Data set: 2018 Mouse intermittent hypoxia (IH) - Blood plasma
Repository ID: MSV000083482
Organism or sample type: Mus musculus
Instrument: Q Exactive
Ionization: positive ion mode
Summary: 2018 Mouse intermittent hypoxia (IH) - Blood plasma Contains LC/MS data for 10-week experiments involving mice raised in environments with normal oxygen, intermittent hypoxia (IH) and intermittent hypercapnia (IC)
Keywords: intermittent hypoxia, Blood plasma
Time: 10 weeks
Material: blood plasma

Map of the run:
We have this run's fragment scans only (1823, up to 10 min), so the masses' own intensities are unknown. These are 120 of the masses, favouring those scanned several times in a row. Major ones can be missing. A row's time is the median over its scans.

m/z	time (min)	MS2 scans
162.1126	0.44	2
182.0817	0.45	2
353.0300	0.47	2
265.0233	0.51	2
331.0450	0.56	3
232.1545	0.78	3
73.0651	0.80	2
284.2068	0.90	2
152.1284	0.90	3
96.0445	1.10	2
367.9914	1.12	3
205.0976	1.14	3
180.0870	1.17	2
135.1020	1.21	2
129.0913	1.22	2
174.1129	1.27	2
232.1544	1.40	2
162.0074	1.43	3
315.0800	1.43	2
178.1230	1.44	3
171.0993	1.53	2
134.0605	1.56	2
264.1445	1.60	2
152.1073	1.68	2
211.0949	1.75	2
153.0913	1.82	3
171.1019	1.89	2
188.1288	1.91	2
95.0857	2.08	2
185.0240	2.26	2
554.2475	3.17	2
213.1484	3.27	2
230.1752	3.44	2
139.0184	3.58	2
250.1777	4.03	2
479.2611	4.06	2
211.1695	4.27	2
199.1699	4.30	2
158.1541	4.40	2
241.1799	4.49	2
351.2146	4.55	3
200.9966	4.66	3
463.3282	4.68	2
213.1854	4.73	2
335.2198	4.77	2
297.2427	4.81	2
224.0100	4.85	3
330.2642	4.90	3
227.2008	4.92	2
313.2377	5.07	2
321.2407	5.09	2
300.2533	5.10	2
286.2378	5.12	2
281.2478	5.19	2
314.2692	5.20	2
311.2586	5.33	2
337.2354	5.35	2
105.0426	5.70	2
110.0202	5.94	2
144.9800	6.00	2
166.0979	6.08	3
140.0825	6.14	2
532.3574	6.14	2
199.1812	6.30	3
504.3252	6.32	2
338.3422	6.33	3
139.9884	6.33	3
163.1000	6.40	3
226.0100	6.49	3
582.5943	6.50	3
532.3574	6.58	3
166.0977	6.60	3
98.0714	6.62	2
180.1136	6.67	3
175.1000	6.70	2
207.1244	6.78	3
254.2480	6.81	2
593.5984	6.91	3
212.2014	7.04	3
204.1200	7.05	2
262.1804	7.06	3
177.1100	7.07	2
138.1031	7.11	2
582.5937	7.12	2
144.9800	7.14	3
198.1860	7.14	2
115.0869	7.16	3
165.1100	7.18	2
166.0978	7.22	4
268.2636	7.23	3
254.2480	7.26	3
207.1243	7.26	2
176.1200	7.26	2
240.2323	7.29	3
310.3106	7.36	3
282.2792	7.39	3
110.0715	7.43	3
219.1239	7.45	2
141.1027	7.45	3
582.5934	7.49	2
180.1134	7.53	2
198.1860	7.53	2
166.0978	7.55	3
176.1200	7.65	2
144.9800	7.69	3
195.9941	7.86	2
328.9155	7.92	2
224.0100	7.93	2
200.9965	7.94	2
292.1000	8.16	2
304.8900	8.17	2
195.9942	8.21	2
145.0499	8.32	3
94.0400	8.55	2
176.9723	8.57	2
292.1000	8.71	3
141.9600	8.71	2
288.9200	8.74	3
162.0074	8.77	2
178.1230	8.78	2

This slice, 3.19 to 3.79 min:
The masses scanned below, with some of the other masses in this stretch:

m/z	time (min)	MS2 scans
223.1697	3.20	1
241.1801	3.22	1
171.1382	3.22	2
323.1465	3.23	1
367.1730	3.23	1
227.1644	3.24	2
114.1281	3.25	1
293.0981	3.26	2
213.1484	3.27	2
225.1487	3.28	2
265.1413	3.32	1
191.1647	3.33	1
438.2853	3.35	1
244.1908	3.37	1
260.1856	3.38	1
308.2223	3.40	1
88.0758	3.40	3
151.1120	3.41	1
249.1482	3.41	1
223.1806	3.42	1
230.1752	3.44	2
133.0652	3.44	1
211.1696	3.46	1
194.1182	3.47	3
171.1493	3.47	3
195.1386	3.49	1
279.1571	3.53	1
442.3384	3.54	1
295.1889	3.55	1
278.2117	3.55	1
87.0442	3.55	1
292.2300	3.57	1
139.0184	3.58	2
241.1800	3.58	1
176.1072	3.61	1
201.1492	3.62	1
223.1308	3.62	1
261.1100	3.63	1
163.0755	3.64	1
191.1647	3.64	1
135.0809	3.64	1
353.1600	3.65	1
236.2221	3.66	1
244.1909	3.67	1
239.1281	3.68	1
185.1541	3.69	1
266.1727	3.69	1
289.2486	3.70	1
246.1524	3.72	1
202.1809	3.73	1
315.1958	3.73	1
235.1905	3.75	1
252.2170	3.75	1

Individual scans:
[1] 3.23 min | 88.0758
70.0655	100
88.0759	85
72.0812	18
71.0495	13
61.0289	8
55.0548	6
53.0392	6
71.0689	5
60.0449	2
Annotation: Composition C4H10NO+; not identified further. Estimated probability 1.00.
Peaks:
  88.0759 = precursor
  71.0495 = C4H7O+
  70.0655 = C4H8N+
  53.0392 = C4H5+

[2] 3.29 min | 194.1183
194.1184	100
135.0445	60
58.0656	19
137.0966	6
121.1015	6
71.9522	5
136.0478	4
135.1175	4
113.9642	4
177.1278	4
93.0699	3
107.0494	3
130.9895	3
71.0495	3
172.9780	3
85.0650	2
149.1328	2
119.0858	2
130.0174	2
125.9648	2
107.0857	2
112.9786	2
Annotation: Composition C11H16NO2+; not identified further. Estimated probability 1.00.
Peaks:
  194.1184 = precursor
  137.0966 = C9H13O+
  135.1175 = C10H15+
  135.0445 = C8H7O2+
  121.1015 = C9H13+
  107.0494 = C7H7O+
  93.0699 = C7H9+
  71.0495 = C4H7O+
  58.0656 = C3H8N+

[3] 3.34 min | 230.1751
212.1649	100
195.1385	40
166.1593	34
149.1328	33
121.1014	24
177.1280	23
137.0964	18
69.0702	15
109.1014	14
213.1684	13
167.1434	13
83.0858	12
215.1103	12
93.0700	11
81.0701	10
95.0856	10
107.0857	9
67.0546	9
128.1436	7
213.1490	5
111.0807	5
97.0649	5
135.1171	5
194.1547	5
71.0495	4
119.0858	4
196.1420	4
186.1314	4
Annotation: Likely formula C12H23NO3 ([M+H]+, ion C12H24NO3+). Estimated probability 0.93. Likely class: Fatty Acyls.
Peaks:
  213.1490 = C12H21O3+
  212.1649 = C12H22NO2+
  195.1385 = C12H19O2+
  194.1547 = C12H20NO+
  177.1280 = C12H17O+
  167.1434 = C11H19O+
  166.1593 = C11H20N+
  149.1328 = C11H17+
  137.0964 = C9H13O+
  135.1171 = C10H15+
  128.1436 = C8H18N+
  121.1014 = C9H13+
  119.0858 = C9H11+
  111.0807 = C7H11O+
  109.1014 = C8H13+
  107.0857 = C8H11+
  97.0649 = C6H9O+
  95.0856 = C7H11+
  93.0700 = C7H9+
  83.0858 = C6H11+
  81.0701 = C6H9+
  71.0495 = C4H7O+
  69.0702 = C5H9+
  67.0546 = C5H7+
Chance of each structure for C12H23NO3 [M+H]+:
  12-amino-12-oxododecanoic acid, NC(=O)CCCCCCCCCCC(=O)O (in silico), p=0.21
  other, p=0.79

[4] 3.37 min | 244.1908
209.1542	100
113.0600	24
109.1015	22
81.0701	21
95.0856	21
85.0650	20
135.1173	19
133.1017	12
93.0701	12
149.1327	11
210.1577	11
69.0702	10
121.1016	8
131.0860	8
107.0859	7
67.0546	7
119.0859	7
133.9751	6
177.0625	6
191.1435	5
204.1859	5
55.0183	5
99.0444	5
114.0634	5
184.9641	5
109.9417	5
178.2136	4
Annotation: Likely formula C13H22O3 ([M+NH4]+, ion C13H26NO3+). Estimated probability 0.94.
Peaks:
  209.1542 = C13H21O2+
  191.1435 = C13H19O+
  149.1327 = C11H17+
  135.1173 = C10H15+
  133.1017 = C10H13+
  131.0860 = C10H11+
  121.1016 = C9H13+
  119.0859 = C9H11+
  113.0600 = C6H9O2+
  109.1015 = C8H13+
  107.0859 = C8H11+
  99.0444 = C5H7O2+
  95.0856 = C7H11+
  93.0701 = C7H9+
  85.0650 = C5H9O+
  81.0701 = C6H9+
  69.0702 = C5H9+
  67.0546 = C5H7+
  55.0183 = C3H3O+
Chance of each structure for C13H22O3 [M+NH4]+:
  tridecane-2,5,12-trione, CC(=O)CCCCCCC(=O)CCC(C)=O, p=0.11
  other, p=0.89

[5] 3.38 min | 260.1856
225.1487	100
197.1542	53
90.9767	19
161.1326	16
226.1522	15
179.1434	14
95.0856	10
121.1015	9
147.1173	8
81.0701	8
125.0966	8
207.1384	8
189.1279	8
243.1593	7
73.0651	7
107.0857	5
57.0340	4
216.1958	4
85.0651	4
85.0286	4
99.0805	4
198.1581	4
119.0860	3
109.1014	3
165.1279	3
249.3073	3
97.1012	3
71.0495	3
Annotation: Likely formula C13H22O4 ([M+NH4]+, ion C13H26NO4+). Estimated probability 0.97.
Peaks:
  243.1593 = C13H23O4+
  225.1487 = C13H21O3+
  216.1958 = C12H26NO2+
  207.1384 = C13H19O2+
  197.1542 = C12H21O2+
  189.1279 = C13H17O+
  179.1434 = C12H19O+
  161.1326 = C12H17+
  147.1173 = C11H15+
  125.0966 = C8H13O+
  121.1015 = C9H13+
  107.0857 = C8H11+
  99.0805 = C6H11O+
  95.0856 = C7H11+
  85.0651 = C5H9O+
  85.0286 = C4H5O2+
  81.0701 = C6H9+
  73.0651 = C4H9O+
  57.0340 = C3H5O+

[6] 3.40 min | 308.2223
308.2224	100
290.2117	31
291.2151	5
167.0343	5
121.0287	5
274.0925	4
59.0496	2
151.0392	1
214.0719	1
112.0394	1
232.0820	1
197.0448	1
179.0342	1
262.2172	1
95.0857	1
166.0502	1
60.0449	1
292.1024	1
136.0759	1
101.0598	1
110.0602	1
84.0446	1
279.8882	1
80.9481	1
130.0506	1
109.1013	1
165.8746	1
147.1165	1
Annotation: Likely formula C18H29NO3 ([M+H]+, ion C18H30NO3+). Estimated probability 0.77.
Peaks:
  308.2224 = precursor
  290.2117 = C18H28NO2+
  151.0392 = C8H7O3+
  121.0287 = C7H5O2+
  112.0394 = C5H6NO2+
  59.0496 = C3H7O+
Chance of each structure for C18H29NO3 [M+H]+:
  O=C(O)CC1(CN2CC3(CCCCC3)CC2=O)CCCCC1, p=0.32
  other, p=0.68

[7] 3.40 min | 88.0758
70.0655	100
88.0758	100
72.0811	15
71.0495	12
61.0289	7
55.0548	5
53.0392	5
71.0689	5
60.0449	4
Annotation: Composition C4H10NO+; not identified further. Estimated probability 1.00.
Peaks:
  88.0758 = precursor
  71.0495 = C4H7O+
  70.0655 = C4H8N+
  60.0449 = C2H6NO+
  53.0392 = C4H5+

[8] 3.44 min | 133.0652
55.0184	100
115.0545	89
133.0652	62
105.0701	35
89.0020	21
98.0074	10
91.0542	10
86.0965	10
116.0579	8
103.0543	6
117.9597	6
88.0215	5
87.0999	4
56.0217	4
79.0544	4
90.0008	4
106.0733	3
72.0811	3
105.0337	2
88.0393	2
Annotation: Tentative: cinnamaldehyde (C9H8O, [M+H]+), O=CC=Cc1ccccc1, or a close isomer.
Peaks:
  133.0652 = precursor
  115.0545 = C9H7+
  105.0701 = C8H9+
  105.0337 = C7H5O+
  103.0543 = C8H7+
  91.0542 = C7H7+
  79.0544 = C6H7+
  55.0184 = C3H3O+

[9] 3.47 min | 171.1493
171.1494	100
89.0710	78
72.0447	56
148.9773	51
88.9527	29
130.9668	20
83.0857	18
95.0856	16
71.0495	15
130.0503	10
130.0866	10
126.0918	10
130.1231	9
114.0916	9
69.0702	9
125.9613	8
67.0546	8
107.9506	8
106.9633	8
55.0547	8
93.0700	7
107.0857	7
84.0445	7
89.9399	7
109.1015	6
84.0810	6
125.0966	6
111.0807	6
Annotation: Composition C9H19N2O+; not identified further. Estimated probability 0.96.
Peaks:
  171.1494 = precursor
  130.1231 = C7H16NO+
  126.0918 = C7H12NO+
  125.0966 = C8H13O+
  114.0916 = C6H12NO+
  111.0807 = C7H11O+
  109.1015 = C8H13+
  107.0857 = C8H11+
  95.0856 = C7H11+
  93.0700 = C7H9+
  89.0710 = C3H9N2O+
  84.0810 = C5H10N+
  84.0445 = C4H6NO+
  83.0857 = C6H11+
  72.0447 = C3H6NO+
  71.0495 = C4H7O+
  69.0702 = C5H9+
  67.0546 = C5H7+
  55.0547 = C4H7+
Chance of each structure for C9H18N2O [M+H]+:
  3-Cyclohexyl-1,1-dimethylurea, CN(C)C(=O)NC1CCCCC1, p=0.37
  other, p=0.63

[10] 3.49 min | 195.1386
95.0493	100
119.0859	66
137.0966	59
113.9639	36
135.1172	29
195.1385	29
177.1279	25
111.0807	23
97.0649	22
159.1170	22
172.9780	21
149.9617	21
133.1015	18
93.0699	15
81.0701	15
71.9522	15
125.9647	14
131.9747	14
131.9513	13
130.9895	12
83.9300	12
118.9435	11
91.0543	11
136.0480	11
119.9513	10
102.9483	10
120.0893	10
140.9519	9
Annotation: Composition C12H19O2+; not identified further. Estimated probability 0.92.
Peaks:
  195.1385 = precursor
  177.1279 = C12H17O+
  159.1170 = C12H15+
  137.0966 = C9H13O+
  135.1172 = C10H15+
  133.1015 = C10H13+
  119.0859 = C9H11+
  111.0807 = C7H11O+
  97.0649 = C6H9O+
  95.0493 = C6H7O+
  93.0699 = C7H9+
  91.0543 = C7H7+
  81.0701 = C6H9+

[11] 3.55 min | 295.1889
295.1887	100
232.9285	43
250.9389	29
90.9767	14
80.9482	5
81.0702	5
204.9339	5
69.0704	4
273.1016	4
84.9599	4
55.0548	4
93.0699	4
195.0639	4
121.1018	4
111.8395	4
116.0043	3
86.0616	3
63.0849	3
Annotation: Fragments with one fitting formula: 93.0699 C7H9+, 81.0702 C6H9+, 69.0704 C5H9+, 55.0548 C4H7+. No formula scored well. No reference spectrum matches.

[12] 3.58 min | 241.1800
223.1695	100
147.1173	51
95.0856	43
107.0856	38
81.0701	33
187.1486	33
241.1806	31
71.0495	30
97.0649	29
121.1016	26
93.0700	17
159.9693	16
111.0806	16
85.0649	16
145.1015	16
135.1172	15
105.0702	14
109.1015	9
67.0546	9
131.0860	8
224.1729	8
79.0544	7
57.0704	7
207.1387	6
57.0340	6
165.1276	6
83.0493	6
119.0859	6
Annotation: Likely formula C14H24O3 ([M+H]+, ion C14H25O3+). Estimated probability 0.76.
Peaks:
  241.1806 = precursor
  223.1695 = C14H23O2+
  207.1387 = C13H19O2+
  187.1486 = C14H19+
  165.1276 = C11H17O+
  147.1173 = C11H15+
  145.1015 = C11H13+
  135.1172 = C10H15+
  131.0860 = C10H11+
  121.1016 = C9H13+
  119.0859 = C9H11+
  111.0806 = C7H11O+
  109.1015 = C8H13+
  107.0856 = C8H11+
  105.0702 = C8H9+
  97.0649 = C6H9O+
  95.0856 = C7H11+
  93.0700 = C7H9+
  85.0649 = C5H9O+
  83.0493 = C5H7O+
  81.0701 = C6H9+
  79.0544 = C6H7+
  71.0495 = C4H7O+
  67.0546 = C5H7+
  57.0704 = C4H9+
  57.0340 = C3H5O+

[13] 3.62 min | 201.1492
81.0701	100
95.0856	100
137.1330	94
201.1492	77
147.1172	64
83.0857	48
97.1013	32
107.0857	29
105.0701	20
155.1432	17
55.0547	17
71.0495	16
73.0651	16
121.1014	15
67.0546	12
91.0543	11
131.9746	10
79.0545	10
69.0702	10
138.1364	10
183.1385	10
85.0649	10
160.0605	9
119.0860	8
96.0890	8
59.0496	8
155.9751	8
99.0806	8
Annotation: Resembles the [M+H-H2O]+ spectrum of Brassylic acid (O=C(O)CCCCCCCCCCCC(=O)O, m/z 227.1642); the precursor differs by -C2H2. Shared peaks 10, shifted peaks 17. Ion formula C11H21O3+. The link is tentative.
Peaks:
  201.1492 = precursor
  183.1385 = C11H19O2+
  155.1432 = C10H19O+
  147.1172 = C11H15+
  137.1330 = C10H17+
  121.1014 = C9H13+
  119.0860 = C9H11+
  107.0857 = C8H11+
  105.0701 = C8H9+
  99.0806 = C6H11O+
  97.1013 = C7H13+
  95.0856 = C7H11+
  91.0543 = C7H7+
  85.0649 = C5H9O+
  83.0857 = C6H11+
  81.0701 = C6H9+
  79.0545 = C6H7+
  73.0651 = C4H9O+
  71.0495 = C4H7O+
  69.0702 = C5H9+
  67.0546 = C5H7+
  59.0496 = C3H7O+
  55.0547 = C4H7+

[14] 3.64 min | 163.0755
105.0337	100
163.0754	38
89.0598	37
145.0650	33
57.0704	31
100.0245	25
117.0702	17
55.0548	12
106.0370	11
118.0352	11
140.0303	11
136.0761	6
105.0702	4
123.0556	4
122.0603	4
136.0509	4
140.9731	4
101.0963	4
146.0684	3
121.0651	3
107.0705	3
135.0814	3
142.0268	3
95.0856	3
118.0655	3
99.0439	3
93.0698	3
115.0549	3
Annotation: Composition C10H11O2+; not identified further. Estimated probability 1.00.
Peaks:
  163.0754 = precursor
  145.0650 = C10H9O+
  117.0702 = C9H9+
  105.0702 = C8H9+
  105.0337 = C7H5O+
  55.0548 = C4H7+
Chance of each structure for C10H10O2 [M+H]+:
  Benzoylacetone, CC(=O)CC(=O)c1ccccc1, p=0.18
  other, p=0.82

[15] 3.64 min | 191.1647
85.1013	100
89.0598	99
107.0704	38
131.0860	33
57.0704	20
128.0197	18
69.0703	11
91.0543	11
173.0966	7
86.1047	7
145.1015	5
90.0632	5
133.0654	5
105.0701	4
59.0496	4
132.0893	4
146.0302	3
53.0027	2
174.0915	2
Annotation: Likely formula C10H22O3 ([M+H]+, ion C10H23O3+). Estimated probability 0.97. Likely class: Organooxygen compounds.
Peaks:
  107.0704 = C4H11O3+
  89.0598 = C4H9O2+
  85.1013 = C6H13+
  69.0703 = C5H9+
  57.0704 = C4H9+
Chance of each structure for C10H22O3 [M+H]+:
  2-[2-(4-methylpentoxy)ethoxy]ethanol, CC(C)CCCOCCOCCO, p=0.07
  2-[2-(Hexyloxy)ethoxy]ethanol, CCCCCCOCCOCCO, p=0.06
  other, p=0.87

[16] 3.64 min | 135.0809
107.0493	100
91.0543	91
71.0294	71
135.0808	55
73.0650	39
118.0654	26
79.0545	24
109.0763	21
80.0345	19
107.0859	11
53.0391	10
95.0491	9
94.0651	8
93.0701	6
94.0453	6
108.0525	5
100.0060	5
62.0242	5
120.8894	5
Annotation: Composition C9H11O+; not identified further. Estimated probability 1.00.
Peaks:
  135.0808 = precursor
  107.0859 = C8H11+
  107.0493 = C7H7O+
  95.0491 = C6H7O+
  93.0701 = C7H9+
  91.0543 = C7H7+
  79.0545 = C6H7+
  53.0391 = C4H5+

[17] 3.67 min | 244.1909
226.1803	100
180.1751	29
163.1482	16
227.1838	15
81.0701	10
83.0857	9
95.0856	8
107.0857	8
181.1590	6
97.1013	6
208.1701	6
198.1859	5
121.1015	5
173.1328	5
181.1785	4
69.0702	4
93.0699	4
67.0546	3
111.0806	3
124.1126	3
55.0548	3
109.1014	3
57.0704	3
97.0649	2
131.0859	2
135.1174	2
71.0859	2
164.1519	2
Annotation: Likely formula C13H25NO3 ([M+H]+, ion C13H26NO3+). Estimated probability 0.98.
Peaks:
  226.1803 = C13H24NO2+
  208.1701 = C13H22NO+
  198.1859 = C12H24NO+
  181.1590 = C12H21O+
  180.1751 = C12H22N+
  173.1328 = C13H17+
  163.1482 = C12H19+
  121.1015 = C9H13+
  107.0857 = C8H11+
  97.1013 = C7H13+
  95.0856 = C7H11+
  83.0857 = C6H11+
  81.0701 = C6H9+
Chance of each structure for C13H25NO3 [M+H]+:
  13-amino-13-oxotridecanoic acid, NC(=O)CCCCCCCCCCCC(=O)O (in silico), p=0.21
  other, p=0.79

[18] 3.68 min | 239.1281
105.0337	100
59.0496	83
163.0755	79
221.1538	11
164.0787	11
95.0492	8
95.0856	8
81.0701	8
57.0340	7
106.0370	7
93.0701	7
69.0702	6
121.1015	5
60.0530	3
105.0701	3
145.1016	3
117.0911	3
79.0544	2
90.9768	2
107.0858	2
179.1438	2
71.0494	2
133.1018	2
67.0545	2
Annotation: Likely formula C13H18O4 ([M+H]+, ion C13H19O4+). Estimated probability 0.91.
Peaks:
  163.0755 = C10H11O2+
  121.1015 = C9H13+
  105.0337 = C7H5O+
  95.0856 = C7H11+
  95.0492 = C6H7O+
  93.0701 = C7H9+
  81.0701 = C6H9+
  69.0702 = C5H9+
  59.0496 = C3H7O+
  57.0340 = C3H5O+

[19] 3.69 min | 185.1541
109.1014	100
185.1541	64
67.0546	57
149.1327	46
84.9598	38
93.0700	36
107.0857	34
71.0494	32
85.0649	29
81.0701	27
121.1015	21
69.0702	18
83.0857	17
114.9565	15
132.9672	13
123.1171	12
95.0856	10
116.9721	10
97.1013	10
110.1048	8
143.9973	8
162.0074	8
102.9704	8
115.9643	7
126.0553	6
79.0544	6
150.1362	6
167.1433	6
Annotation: Composition C11H21O2+; not identified further. Estimated probability 1.00.
Peaks:
  185.1541 = precursor
  167.1433 = C11H19O+
  149.1327 = C11H17+
  123.1171 = C9H15+
  121.1015 = C9H13+
  109.1014 = C8H13+
  107.0857 = C8H11+
  97.1013 = C7H13+
  95.0856 = C7H11+
  93.0700 = C7H9+
  85.0649 = C5H9O+
  83.0857 = C6H11+
  81.0701 = C6H9+
  79.0544 = C6H7+
  71.0494 = C4H7O+
  69.0702 = C5H9+
  67.0546 = C5H7+
Chance of each structure:
  undecane-2,10-dione, CC(=O)CCCCCCCC(C)=O as [M+H]+, p=0.11
  4,6-dihydroxy-9-methyldecan-2-one, CC(=O)CC(O)CC(O)CCC(C)C as [M+H-H2O]+, p=0.04
  other, p=0.85

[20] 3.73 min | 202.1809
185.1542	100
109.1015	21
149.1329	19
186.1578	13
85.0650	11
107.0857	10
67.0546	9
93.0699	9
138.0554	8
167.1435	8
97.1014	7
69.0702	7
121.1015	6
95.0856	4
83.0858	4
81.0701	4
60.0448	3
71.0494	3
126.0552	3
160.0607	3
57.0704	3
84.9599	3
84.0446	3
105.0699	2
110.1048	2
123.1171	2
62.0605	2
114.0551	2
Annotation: Composition C11H24NO2+; not identified further. Estimated probability 0.92.
Peaks:
  185.1542 = C11H21O2+
  167.1435 = C11H19O+
  149.1329 = C11H17+
  121.1015 = C9H13+
  109.1015 = C8H13+
  107.0857 = C8H11+
  97.1014 = C7H13+
  93.0699 = C7H9+
  85.0650 = C5H9O+
  69.0702 = C5H9+
  67.0546 = C5H7+

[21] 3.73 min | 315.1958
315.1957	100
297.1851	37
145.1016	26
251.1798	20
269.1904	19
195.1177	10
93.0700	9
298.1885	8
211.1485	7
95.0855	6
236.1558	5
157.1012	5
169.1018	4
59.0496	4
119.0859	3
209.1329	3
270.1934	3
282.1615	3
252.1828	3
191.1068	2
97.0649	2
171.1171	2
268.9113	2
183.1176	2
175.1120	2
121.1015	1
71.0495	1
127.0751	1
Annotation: Composition C20H27O3+; not identified further. Estimated probability 1.00.
Peaks:
  315.1957 = precursor
  297.1851 = C20H25O2+
  269.1904 = C19H25O+
  251.1798 = C19H23+
  236.1558 = C18H20+•
  211.1485 = C16H19+
  209.1329 = C16H17+
  195.1177 = C15H15+
  191.1068 = C12H15O2+
  183.1176 = C14H15+
  175.1120 = C12H15O+
  171.1171 = C13H15+
  169.1018 = C13H13+
  157.1012 = C12H13+
  145.1016 = C11H13+
  121.1015 = C9H13+
  119.0859 = C9H11+
  97.0649 = C6H9O+
  95.0855 = C7H11+
  93.0700 = C7H9+
  71.0495 = C4H7O+
  59.0496 = C3H7O+

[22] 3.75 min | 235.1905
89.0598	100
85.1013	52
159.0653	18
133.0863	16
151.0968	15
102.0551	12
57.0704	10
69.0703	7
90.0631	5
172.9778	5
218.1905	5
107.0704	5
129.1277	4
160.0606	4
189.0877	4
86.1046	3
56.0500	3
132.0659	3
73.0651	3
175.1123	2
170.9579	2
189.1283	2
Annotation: Tentatively 2-[2-(2-hexoxyethoxy)ethoxy]ethanol, CCCCCCOCCOCCOCCO (C12H26O4, [M+H]+). Estimated probability 0.54. Likely class: Organooxygen compounds.
Peaks:
  151.0968 = C6H15O4+
  133.0863 = C6H13O3+
  107.0704 = C4H11O3+
  89.0598 = C4H9O2+
  85.1013 = C6H13+
  69.0703 = C5H9+
  57.0704 = C4H9+
Chance of each structure for C12H26O4 [M+H]+:
  2-[2-(2-hexoxyethoxy)ethoxy]ethanol, CCCCCCOCCOCCOCCO, p=0.54
  2-[2-[2-(4-methylpentoxy)ethoxy]ethoxy]ethanol, CC(C)CCCOCCOCCOCCO, p=0.11
  CCC(C)CCOCCOCCOCCO (in silico), p=0.03
  other, p=0.32

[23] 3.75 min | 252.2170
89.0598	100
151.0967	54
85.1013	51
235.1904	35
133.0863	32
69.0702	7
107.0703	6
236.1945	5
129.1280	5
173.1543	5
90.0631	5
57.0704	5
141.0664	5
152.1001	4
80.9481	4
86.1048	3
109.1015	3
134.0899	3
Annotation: Comes out with scan 22, and the two masses fit one molecule, C12H26O4, as [M+H]+ there and [M+NH4]+ here. That would make the ion C12H30NO4+.
Peaks:
  235.1904 = C12H27O4+
  173.1543 = C10H21O2+
  151.0967 = C6H15O4+
  133.0863 = C6H13O3+
  129.1280 = C8H17O+
  107.0703 = C4H11O3+
  89.0598 = C4H9O2+
  85.1013 = C6H13+
  69.0702 = C5H9+
  57.0704 = C4H9+
Chance of each structure for C12H26O4 [M+NH4]+:
  2-[2-(2-hexoxyethoxy)ethoxy]ethanol, CCCCCCOCCOCCOCCO, p=0.43
  2-[2-[2-(4-methylpentoxy)ethoxy]ethoxy]ethanol, CC(C)CCCOCCOCCOCCO, p=0.16
  other, p=0.41

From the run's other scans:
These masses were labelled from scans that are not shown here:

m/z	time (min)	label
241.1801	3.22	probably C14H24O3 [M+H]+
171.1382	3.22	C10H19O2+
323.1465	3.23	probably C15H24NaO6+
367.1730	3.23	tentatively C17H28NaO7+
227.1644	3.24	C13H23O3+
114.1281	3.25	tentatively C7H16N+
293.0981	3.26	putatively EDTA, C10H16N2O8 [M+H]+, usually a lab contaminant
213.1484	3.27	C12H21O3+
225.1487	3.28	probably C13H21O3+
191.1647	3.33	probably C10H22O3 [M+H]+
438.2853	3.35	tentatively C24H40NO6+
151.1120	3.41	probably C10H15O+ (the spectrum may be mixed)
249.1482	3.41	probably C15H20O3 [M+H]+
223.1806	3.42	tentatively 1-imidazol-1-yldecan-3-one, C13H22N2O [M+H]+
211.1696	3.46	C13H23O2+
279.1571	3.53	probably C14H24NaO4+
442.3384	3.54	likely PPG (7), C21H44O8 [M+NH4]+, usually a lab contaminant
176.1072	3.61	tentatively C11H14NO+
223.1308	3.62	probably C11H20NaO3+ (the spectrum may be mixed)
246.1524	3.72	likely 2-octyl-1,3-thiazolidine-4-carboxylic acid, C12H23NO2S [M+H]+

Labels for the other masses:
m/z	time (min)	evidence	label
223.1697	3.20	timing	probably [M+H-H2O]+ of the molecule that gives 241.1801 (C14H24O3)
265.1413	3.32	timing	probably [M+Na]+ of the molecule that gives 260.1856 (C13H22O4)
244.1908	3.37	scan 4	probably C13H22O3 [M+NH4]+
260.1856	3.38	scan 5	probably C13H22O4 [M+NH4]+
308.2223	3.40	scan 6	probably C18H29NO3 [M+H]+
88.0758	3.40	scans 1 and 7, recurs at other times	C4H10NO+ (perhaps background, or a peak's tail)
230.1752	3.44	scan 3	probably C12H23NO3 [M+H]+
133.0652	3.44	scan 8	tentatively cinnamaldehyde or an isomer, C9H8O [M+H]+
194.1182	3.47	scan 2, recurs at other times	C11H16NO2+ (perhaps background, or a peak's tail)
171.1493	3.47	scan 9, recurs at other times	C9H19N2O+ (perhaps background, or a peak's tail)
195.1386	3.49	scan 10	C12H19O2+
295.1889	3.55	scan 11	not assigned
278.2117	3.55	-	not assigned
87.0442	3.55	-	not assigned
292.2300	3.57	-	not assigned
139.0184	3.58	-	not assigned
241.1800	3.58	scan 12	probably C14H24O3 [M+H]+
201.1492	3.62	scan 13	C11H21O3+
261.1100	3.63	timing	probably [M+Na]+ of the molecule that gives 239.1281 (C13H18O4)
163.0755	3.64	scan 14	C10H11O2+
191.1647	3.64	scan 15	probably C10H22O3 [M+H]+
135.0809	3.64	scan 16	C9H11O+
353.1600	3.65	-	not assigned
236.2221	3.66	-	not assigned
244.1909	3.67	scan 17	probably C13H25NO3 [M+H]+
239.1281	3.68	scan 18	probably C13H18O4 [M+H]+
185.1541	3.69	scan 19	C11H21O2+
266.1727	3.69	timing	probably [M+Na]+ of the molecule that gives 244.1909 (C13H25NO3)
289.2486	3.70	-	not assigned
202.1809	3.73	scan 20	C11H24NO2+
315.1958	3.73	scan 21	C20H27O3+
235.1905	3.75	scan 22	tentatively 2-[2-(2-hexoxyethoxy)ethoxy]ethanol, C12H26O4 [M+H]+, usually a lab contaminant
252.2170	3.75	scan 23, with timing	probably [M+NH4]+ of the molecule that gives 235.1905 (tentatively 2-[2-(2-hexoxyethoxy)ethoxy]ethanol), usually a lab contaminant

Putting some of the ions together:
- At 3.22 min, 2 masses probably come from one molecule, C14H24O3: 241.1801 [M+H]+ and 223.1697 [M+H-H2O]+.
- At 3.38 min, 2 masses probably come from one molecule, C13H22O4: 260.1856 [M+NH4]+ and 265.1413 [M+Na]+.
- At 3.67 min, 2 masses probably come from one molecule, C13H25NO3: 244.1909 [M+H]+ and 266.1727 [M+Na]+.
- At 3.68 min, 2 masses probably come from one molecule, C13H18O4: 239.1281 [M+H]+ and 261.1100 [M+Na]+.
- At 3.75 min, 2 masses probably come from one molecule, tentatively 2-[2-(2-hexoxyethoxy)ethoxy]ethanol (C12H26O4), usually a lab contaminant: 235.1905 [M+H]+ and 252.2170 [M+NH4]+.